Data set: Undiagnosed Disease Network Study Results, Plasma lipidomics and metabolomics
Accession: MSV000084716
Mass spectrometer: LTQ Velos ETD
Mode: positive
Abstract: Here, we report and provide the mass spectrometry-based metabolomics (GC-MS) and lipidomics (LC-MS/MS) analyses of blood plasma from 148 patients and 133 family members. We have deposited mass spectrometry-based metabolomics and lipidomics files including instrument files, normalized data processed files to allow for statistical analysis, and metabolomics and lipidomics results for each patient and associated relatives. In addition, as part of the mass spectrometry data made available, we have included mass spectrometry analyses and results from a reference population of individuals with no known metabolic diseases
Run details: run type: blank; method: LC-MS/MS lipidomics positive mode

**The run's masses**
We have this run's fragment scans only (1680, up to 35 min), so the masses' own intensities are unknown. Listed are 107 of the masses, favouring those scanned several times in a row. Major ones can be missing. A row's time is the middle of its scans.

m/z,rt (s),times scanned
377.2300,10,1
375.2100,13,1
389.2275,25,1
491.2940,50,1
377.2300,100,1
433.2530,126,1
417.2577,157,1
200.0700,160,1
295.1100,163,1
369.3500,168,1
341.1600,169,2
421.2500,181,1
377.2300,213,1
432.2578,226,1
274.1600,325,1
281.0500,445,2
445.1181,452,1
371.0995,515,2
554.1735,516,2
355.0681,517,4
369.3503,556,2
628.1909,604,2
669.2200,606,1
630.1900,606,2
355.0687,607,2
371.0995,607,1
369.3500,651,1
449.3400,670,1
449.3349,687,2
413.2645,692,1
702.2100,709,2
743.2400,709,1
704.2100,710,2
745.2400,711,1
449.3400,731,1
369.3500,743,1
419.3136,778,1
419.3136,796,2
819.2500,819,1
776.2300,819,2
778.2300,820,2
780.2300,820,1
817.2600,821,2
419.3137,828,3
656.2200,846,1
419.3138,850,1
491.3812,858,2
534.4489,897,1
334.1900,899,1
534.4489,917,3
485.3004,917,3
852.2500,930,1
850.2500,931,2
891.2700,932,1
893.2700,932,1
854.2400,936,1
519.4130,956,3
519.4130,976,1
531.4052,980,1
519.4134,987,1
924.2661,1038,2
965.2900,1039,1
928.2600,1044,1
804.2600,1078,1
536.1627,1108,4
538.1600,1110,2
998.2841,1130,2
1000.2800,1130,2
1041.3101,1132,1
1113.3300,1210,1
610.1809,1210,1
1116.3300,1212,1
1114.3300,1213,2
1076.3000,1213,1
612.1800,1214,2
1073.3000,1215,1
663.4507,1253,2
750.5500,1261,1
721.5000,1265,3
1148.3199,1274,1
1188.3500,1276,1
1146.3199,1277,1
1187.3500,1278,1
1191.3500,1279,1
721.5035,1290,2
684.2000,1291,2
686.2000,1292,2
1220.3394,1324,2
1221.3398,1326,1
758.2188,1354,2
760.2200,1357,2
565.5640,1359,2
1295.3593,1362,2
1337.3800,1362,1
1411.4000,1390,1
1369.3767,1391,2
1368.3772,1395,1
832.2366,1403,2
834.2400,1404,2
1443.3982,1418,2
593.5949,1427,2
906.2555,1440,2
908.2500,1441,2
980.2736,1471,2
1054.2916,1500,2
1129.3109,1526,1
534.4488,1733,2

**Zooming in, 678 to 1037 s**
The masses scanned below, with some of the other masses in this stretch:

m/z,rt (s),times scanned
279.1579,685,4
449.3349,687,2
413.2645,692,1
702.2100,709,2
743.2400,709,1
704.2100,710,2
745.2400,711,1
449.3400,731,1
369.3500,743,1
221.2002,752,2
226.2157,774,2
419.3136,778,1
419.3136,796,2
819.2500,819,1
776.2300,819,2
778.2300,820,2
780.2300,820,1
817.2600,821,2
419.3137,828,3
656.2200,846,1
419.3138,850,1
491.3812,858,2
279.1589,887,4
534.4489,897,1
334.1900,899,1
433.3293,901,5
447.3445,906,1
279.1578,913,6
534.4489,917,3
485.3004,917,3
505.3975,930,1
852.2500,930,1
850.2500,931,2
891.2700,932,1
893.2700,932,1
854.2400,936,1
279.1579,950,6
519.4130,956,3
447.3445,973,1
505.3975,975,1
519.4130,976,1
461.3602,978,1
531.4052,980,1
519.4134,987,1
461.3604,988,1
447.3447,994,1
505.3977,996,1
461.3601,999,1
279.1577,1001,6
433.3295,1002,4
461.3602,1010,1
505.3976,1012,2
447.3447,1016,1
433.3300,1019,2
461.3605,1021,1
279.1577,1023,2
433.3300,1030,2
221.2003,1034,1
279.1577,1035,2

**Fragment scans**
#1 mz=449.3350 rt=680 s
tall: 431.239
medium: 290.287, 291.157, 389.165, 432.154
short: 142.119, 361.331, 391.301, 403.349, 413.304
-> Ion formula probably C26H45N2O4+. A better scan would help confirm this. Some main peaks are unassigned, so the spectrum may be mixed.

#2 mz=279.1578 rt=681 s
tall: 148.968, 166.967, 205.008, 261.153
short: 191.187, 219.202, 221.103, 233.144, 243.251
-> Ion formula C16H23O4+; adduct and structure open. A better scan would help confirm this. Some main peaks are unassigned, so the spectrum may be mixed.

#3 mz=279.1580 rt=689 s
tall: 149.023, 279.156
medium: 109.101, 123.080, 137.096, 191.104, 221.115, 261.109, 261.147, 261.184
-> C16H23O4+; most likely C16H22O4 as [M+H]+. No structure assigned. Confidence 1.00.
Peak formulas, by exact mass:
- 109.101 = C8H13+ loss of C8H10O4
- 123.080 = C8H11O+ loss of C8H12O3
- 137.096 = C9H13O+ loss of C7H10O3
- 149.023 = C8H5O3+ loss of C8H18O
- 261.147 = C16H21O3+ loss of H2O
- 279.156 = C16H23O4+ (precursor)
Structure candidates for C16H22O4 [M+H]+, most likely first:
- Dibutyl phthalate, CCCCOC(=O)c1ccccc1C(=O)OCCCC 0.16
- Octyl hydrogen phthalate, CCCCCCCCOC(=O)c1ccccc1C(=O)O 0.03
- other 0.81

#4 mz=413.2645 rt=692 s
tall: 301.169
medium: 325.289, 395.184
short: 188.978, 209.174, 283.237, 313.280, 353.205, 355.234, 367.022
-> Ion formula probably C24H38NaO4+. A better scan would help confirm this.

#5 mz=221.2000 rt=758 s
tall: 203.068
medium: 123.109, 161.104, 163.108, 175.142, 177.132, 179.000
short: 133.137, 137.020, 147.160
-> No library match. Formula: undetermined.

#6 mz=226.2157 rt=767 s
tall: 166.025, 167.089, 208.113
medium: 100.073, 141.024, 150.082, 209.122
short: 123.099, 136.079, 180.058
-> Ion formula probably C14H28NO+. Some main peaks are unassigned, so the spectrum may be mixed.

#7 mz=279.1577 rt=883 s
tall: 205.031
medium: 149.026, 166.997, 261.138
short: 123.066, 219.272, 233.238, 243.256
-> Ion formula C16H23O4+; adduct and structure open. A better scan would help confirm this. Some main peaks are unassigned, so the spectrum may be mixed.

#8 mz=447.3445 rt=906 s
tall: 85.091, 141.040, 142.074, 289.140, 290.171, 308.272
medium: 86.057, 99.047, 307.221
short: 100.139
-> Ion formula probably C28H47O4+. A better scan would help confirm this. Some main peaks are unassigned, so the spectrum may be mixed.

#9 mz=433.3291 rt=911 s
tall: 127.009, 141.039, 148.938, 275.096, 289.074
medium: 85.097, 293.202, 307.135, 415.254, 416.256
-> Ion formula probably C27H45O4+. A better scan would help confirm this. Some main peaks are unassigned, so the spectrum may be mixed.

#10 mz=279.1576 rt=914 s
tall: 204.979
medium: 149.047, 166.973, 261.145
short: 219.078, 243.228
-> Ion formula C16H23O4+; adduct and structure open. A better scan would help confirm this. Some main peaks are unassigned, so the spectrum may be mixed.

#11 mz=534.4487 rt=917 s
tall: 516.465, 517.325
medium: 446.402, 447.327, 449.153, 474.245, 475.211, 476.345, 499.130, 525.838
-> Ion formula probably C33H60NO4+. A better scan would help confirm this. Some main peaks are unassigned, so the spectrum may be mixed.

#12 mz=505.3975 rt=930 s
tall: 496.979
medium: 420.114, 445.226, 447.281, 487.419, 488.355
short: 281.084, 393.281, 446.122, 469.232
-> Ion formula probably C30H53N2O4+. A better scan would help confirm this. Some main peaks are unassigned, so the spectrum may be mixed.

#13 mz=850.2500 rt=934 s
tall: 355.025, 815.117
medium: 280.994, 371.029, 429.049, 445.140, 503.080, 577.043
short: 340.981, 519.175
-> Reads as siloxane background ion. A better scan would help confirm this. Confidence 0.93.

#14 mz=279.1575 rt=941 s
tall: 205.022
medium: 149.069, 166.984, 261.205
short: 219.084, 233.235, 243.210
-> Ion formula C16H23O4+; adduct and structure open. A better scan would help confirm this. Some main peaks are unassigned, so the spectrum may be mixed.

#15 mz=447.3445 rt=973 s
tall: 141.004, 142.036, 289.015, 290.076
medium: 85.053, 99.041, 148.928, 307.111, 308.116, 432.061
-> Ion formula probably C28H47O4+. A better scan would help confirm this. Some main peaks are unassigned, so the spectrum may be mixed.

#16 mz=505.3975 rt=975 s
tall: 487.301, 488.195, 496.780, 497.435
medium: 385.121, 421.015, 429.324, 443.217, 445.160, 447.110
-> Ion formula probably C30H53N2O4+. A better scan would help confirm this. Some main peaks are unassigned, so the spectrum may be mixed.

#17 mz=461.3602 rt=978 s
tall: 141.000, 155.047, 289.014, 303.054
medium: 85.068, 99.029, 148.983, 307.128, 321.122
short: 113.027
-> Ion formula probably C29H49O4+. A better scan would help confirm this. Some main peaks are unassigned, so the spectrum may be mixed.

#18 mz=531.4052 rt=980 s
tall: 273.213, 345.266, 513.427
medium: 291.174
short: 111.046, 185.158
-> Ion formula probably C30H59O5S+. A better scan would help confirm this.

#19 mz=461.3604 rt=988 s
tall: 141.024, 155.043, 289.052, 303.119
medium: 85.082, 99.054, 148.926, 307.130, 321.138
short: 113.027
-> Ion formula probably C29H49O4+. A better scan would help confirm this. Some main peaks are unassigned, so the spectrum may be mixed.

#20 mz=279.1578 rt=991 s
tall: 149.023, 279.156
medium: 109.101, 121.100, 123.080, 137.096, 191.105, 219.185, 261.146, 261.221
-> C16H23O4+; most likely C16H22O4 as [M+H]+. No structure assigned. Confidence 1.00.
Peak formulas, by exact mass:
- 109.101 = C8H13+ loss of C8H10O4
- 121.100 = C9H13+ loss of C7H10O4
- 123.080 = C8H11O+ loss of C8H12O3
- 137.096 = C9H13O+ loss of C7H10O3
- 149.023 = C8H5O3+ loss of C8H18O
- 191.105 = C12H15O2+ loss of C4H8O2
- 279.156 = C16H23O4+ (precursor)
Structure candidates for C16H22O4 [M+H]+, most likely first:
- Dibutyl phthalate, CCCCOC(=O)c1ccccc1C(=O)OCCCC 0.16
- Octyl hydrogen phthalate, CCCCCCCCOC(=O)c1ccccc1C(=O)O 0.04
- bis(prop-1-ynyl) decanedioate, CC#COC(=O)CCCCCCCCC(=O)OC#CC 0.03
- other 0.77

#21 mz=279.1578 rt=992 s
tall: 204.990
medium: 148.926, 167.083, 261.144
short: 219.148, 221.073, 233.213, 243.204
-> Ion formula C16H23O4+; adduct and structure open. A better scan would help confirm this. Some main peaks are unassigned, so the spectrum may be mixed.

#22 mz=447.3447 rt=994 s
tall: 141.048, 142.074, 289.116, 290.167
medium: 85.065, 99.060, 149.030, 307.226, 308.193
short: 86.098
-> Ion formula probably C28H47O4+. A better scan would help confirm this. Some main peaks are unassigned, so the spectrum may be mixed.

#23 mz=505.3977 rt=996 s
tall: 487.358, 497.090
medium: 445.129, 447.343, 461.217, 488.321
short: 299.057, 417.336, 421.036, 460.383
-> Ion formula probably C30H53N2O4+. A better scan would help confirm this. Some main peaks are unassigned, so the spectrum may be mixed.

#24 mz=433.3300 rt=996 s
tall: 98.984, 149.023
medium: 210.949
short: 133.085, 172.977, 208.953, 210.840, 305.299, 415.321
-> Ion formula probably C27H45O4+. Confidence 0.58.
Peak formulas, by exact mass:
- 149.023 = C8H5O3+
- 415.321 = C27H43O3+ loss of H2O
Structure candidates for C27H44O4 [M+H]+, most likely first:
- 2-O-decyl 1-O-nonyl benzene-1,2-dicarboxylate, CCCCCCCCCCOC(=O)c1ccccc1C(=O)OCCCCCCCCC 0.16
- other 0.84

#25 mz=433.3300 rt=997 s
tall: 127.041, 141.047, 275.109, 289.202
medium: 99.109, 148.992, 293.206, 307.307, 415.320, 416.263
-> Ion formula probably C27H45O4+. This spectrum alone may not be enough to confirm it. Some main peaks are unassigned, so the spectrum may be mixed.

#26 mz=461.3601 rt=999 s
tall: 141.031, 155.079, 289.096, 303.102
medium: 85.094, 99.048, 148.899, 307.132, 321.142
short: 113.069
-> Ion formula probably C29H49O4+. A better scan would help confirm this. Some main peaks are unassigned, so the spectrum may be mixed.

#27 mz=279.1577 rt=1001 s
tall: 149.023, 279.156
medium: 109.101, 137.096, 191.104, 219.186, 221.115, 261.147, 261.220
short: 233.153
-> C16H23O4+; most likely C16H22O4 as [M+H]+. No structure assigned. Confidence 1.00.
Peak formulas, by exact mass:
- 109.101 = C8H13+ loss of C8H10O4
- 137.096 = C9H13O+ loss of C7H10O3
- 149.023 = C8H5O3+ loss of C8H18O
- 233.153 = C15H21O2+ loss of CH2O2
- 261.147 = C16H21O3+ loss of H2O
Structure candidates for C16H22O4 [M+H]+, most likely first:
- Dibutyl phthalate, CCCCOC(=O)c1ccccc1C(=O)OCCCC 0.16
- Octyl hydrogen phthalate, CCCCCCCCOC(=O)c1ccccc1C(=O)O 0.04
- bis(prop-1-ynyl) decanedioate, CC#COC(=O)CCCCCCCCC(=O)OC#CC 0.03
- other 0.77

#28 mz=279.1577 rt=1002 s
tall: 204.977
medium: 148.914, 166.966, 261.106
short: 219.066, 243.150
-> Ion formula C16H23O4+; adduct and structure open. A better scan would help confirm this. Some main peaks are unassigned, so the spectrum may be mixed.

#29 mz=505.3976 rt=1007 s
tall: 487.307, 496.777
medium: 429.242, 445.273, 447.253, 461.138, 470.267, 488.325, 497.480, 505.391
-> Ion formula probably C30H53N2O4+. A better scan would help confirm this. Some main peaks are unassigned, so the spectrum may be mixed.

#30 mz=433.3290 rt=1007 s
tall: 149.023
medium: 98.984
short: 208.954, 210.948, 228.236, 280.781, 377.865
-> Ion formula probably C27H45O4+. Confidence 0.58.
Peak formulas, by exact mass:
- 149.023 = C8H5O3+
Structure candidates for C27H44O4 [M+H]+, most likely first:
- 2-O-decyl 1-O-nonyl benzene-1,2-dicarboxylate, CCCCCCCCCCOC(=O)c1ccccc1C(=O)OCCCCCCCCC 0.16
- other 0.84

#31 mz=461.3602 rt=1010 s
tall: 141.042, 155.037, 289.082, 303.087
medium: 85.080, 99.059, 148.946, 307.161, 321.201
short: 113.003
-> Ion formula probably C29H49O4+. A better scan would help confirm this. Some main peaks are unassigned, so the spectrum may be mixed.

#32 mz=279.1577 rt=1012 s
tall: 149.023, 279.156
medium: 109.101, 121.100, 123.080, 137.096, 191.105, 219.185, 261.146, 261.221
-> C16H23O4+; most likely C16H22O4 as [M+H]+. No structure assigned. Confidence 0.84.
Peak formulas, by exact mass:
- 109.101 = C8H13+ loss of C8H10O4
- 121.100 = C9H13+ loss of C7H10O4
- 123.080 = C8H11O+ loss of C8H12O3
- 137.096 = C9H13O+ loss of C7H10O3
- 149.023 = C8H5O3+ loss of C8H18O
- 279.156 = C16H23O4+ (precursor)
Structure candidates for C16H22O4 [M+H]+, most likely first:
- Dibutyl phthalate, CCCCOC(=O)c1ccccc1C(=O)OCCCC 0.16
- bis(prop-1-ynyl) decanedioate, CC#COC(=O)CCCCCCCCC(=O)OC#CC 0.07
- bis(but-2-ynyl) octanedioate, CC#CCOC(=O)CCCCCCC(=O)OCC#CC 0.04
- other 0.73

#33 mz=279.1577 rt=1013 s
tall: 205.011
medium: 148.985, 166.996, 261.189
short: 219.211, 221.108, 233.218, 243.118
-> Ion formula C16H23O4+; adduct and structure open. A better scan would help confirm this. Some main peaks are unassigned, so the spectrum may be mixed.

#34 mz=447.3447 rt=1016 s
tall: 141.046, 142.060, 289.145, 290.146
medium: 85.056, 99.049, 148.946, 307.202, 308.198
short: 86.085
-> Ion formula probably C28H47O4+. A better scan would help confirm this. Some main peaks are unassigned, so the spectrum may be mixed.

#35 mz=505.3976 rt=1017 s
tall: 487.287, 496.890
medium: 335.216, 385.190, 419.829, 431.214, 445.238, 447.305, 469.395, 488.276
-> Ion formula probably C30H53N2O4+. A better scan would help confirm this. Some main peaks are unassigned, so the spectrum may be mixed.

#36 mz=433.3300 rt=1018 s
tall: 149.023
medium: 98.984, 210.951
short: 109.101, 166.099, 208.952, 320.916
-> Ion formula probably C27H45O4+. Confidence 0.58.
Peak formulas, by exact mass:
- 109.101 = C8H13+
- 149.023 = C8H5O3+
Structure candidates for C27H44O4 [M+H]+, most likely first:
- 2-O-decyl 1-O-nonyl benzene-1,2-dicarboxylate, CCCCCCCCCCOC(=O)c1ccccc1C(=O)OCCCCCCCCC 0.16
- other 0.84

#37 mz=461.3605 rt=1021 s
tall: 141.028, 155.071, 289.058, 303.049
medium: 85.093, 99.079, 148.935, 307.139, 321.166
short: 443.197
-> Ion formula probably C29H49O4+. A better scan would help confirm this. Some main peaks are unassigned, so the spectrum may be mixed.

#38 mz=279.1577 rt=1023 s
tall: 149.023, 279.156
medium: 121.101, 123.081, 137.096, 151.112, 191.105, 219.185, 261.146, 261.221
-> C16H23O4+; most likely C16H22O4 as [M+H]+. No structure assigned. Confidence 1.00.
Peak formulas, by exact mass:
- 121.101 = C9H13+ loss of C7H10O4
- 123.081 = C8H11O+ loss of C8H12O3
- 137.096 = C9H13O+ loss of C7H10O3
- 149.023 = C8H5O3+ loss of C8H18O
- 151.112 = C10H15O+ loss of C6H8O3
- 279.156 = C16H23O4+ (precursor)
Structure candidates for C16H22O4 [M+H]+, most likely first:
- Dibutyl phthalate, CCCCOC(=O)c1ccccc1C(=O)OCCCC 0.16
- Octyl hydrogen phthalate, CCCCCCCCOC(=O)c1ccccc1C(=O)O 0.04
- bis(prop-1-ynyl) decanedioate, CC#COC(=O)CCCCCCCCC(=O)OC#CC 0.04
- other 0.76

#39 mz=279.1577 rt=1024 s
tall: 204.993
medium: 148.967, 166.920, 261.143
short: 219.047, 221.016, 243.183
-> Ion formula C16H23O4+; adduct and structure open. A better scan would help confirm this. Some main peaks are unassigned, so the spectrum may be mixed.

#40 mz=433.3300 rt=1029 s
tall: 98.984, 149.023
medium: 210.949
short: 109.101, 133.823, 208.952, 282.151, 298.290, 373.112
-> Ion formula probably C27H45O4+. Confidence 0.58.
Peak formulas, by exact mass:
- 109.101 = C8H13+
- 149.023 = C8H5O3+
Structure candidates for C27H44O4 [M+H]+, most likely first:
- 2-O-decyl 1-O-nonyl benzene-1,2-dicarboxylate, CCCCCCCCCCOC(=O)c1ccccc1C(=O)OCCCCCCCCC 0.16
- other 0.84

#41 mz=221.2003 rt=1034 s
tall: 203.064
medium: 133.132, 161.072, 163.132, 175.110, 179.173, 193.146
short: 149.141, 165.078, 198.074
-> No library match. Formula: undetermined.

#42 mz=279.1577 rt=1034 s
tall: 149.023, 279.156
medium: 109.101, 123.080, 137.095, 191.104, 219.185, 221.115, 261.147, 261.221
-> C16H23O4+; most likely C16H22O4 as [M+H]+. No structure assigned. Confidence 0.85.
Peak formulas, by exact mass:
- 109.101 = C8H13+ loss of C8H10O4
- 123.080 = C8H11O+ loss of C8H12O3
- 137.095 = C9H13O+ loss of C7H10O3
- 149.023 = C8H5O3+ loss of C8H18O
- 261.147 = C16H21O3+ loss of H2O
- 279.156 = C16H23O4+ (precursor)
Structure candidates for C16H22O4 [M+H]+, most likely first:
- Dibutyl phthalate, CCCCOC(=O)c1ccccc1C(=O)OCCCC 0.14
- Octyl hydrogen phthalate, CCCCCCCCOC(=O)c1ccccc1C(=O)O 0.03
- bis(prop-1-ynyl) decanedioate, CC#COC(=O)CCCCCCCCC(=O)OC#CC 0.03
- other 0.80

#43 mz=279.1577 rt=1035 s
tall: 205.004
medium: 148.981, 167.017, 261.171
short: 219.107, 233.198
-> Ion formula C16H23O4+; adduct and structure open. A better scan would help confirm this. Some main peaks are unassigned, so the spectrum may be mixed.

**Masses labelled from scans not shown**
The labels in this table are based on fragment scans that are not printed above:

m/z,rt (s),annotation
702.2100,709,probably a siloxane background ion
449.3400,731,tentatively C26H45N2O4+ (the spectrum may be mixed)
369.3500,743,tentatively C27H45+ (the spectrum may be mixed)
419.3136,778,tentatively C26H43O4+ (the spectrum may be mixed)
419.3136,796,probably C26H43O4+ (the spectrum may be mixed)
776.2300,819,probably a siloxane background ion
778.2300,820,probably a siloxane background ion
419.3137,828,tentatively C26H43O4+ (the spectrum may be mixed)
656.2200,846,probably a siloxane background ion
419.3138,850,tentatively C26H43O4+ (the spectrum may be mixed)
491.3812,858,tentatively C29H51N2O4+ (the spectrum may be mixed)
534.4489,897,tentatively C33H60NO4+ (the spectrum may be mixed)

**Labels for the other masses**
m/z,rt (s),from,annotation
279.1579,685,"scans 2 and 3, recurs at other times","probably C16H22O4 [M+H]+ (perhaps background, or a peak's tail)"
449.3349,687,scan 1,tentatively C26H45N2O4+ (the spectrum may be mixed)
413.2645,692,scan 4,tentatively C24H38NaO4+
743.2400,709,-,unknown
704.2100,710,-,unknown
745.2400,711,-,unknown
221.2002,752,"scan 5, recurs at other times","unknown (perhaps background, or a peak's tail)"
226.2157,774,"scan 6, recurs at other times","tentatively C14H28NO+ (the spectrum may be mixed) (perhaps background, or a peak's tail)"
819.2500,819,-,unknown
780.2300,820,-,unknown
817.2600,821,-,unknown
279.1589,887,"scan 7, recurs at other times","probably C16H23O4+ (the spectrum may be mixed) (perhaps background, or a peak's tail)"
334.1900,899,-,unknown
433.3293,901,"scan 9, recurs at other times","tentatively C27H45O4+ (the spectrum may be mixed) (perhaps background, or a peak's tail)"
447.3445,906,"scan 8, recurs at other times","tentatively C28H47O4+ (the spectrum may be mixed) (perhaps background, or a peak's tail)"
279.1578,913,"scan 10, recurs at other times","probably C16H23O4+ (the spectrum may be mixed) (perhaps background, or a peak's tail)"
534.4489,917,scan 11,tentatively C33H60NO4+ (the spectrum may be mixed)
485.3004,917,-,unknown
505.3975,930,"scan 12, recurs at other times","tentatively C30H53N2O4+ (the spectrum may be mixed) (perhaps background, or a peak's tail)"
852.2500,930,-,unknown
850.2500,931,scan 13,probably a siloxane background ion
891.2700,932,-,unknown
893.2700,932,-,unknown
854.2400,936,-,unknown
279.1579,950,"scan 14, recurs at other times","probably C16H23O4+ (the spectrum may be mixed) (perhaps background, or a peak's tail)"
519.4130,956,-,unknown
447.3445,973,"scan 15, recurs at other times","tentatively C28H47O4+ (the spectrum may be mixed) (perhaps background, or a peak's tail)"
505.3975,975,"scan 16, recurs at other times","tentatively C30H53N2O4+ (the spectrum may be mixed) (perhaps background, or a peak's tail)"
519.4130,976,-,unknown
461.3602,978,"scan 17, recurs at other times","tentatively C29H49O4+ (the spectrum may be mixed) (perhaps background, or a peak's tail)"
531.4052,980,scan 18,tentatively C30H59O5S+
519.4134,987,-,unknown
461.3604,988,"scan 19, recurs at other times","tentatively C29H49O4+ (the spectrum may be mixed) (perhaps background, or a peak's tail)"
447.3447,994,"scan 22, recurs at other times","tentatively C28H47O4+ (the spectrum may be mixed) (perhaps background, or a peak's tail)"
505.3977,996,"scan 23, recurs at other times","tentatively C30H53N2O4+ (the spectrum may be mixed) (perhaps background, or a peak's tail)"
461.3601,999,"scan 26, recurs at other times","tentatively C29H49O4+ (the spectrum may be mixed) (perhaps background, or a peak's tail)"
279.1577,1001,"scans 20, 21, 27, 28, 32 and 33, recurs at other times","probably C16H22O4 [M+H]+ (perhaps background, or a peak's tail)"
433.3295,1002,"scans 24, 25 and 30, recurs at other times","tentatively C27H45O4+ (perhaps background, or a peak's tail)"
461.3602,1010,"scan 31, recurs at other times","tentatively C29H49O4+ (the spectrum may be mixed) (perhaps background, or a peak's tail)"
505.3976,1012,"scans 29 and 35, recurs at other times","tentatively C30H53N2O4+ (the spectrum may be mixed) (perhaps background, or a peak's tail)"
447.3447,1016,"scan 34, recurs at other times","tentatively C28H47O4+ (the spectrum may be mixed) (perhaps background, or a peak's tail)"
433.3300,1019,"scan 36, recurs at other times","tentatively C27H45O4+ (perhaps background, or a peak's tail)"
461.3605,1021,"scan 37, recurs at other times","tentatively C29H49O4+ (the spectrum may be mixed) (perhaps background, or a peak's tail)"
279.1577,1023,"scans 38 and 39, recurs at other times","probably C16H22O4 [M+H]+ (perhaps background, or a peak's tail)"
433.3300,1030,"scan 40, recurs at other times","tentatively C27H45O4+ (perhaps background, or a peak's tail)"
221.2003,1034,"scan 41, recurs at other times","unknown (perhaps background, or a peak's tail)"
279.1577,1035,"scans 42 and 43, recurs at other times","probably C16H22O4 [M+H]+ (perhaps background, or a peak's tail)"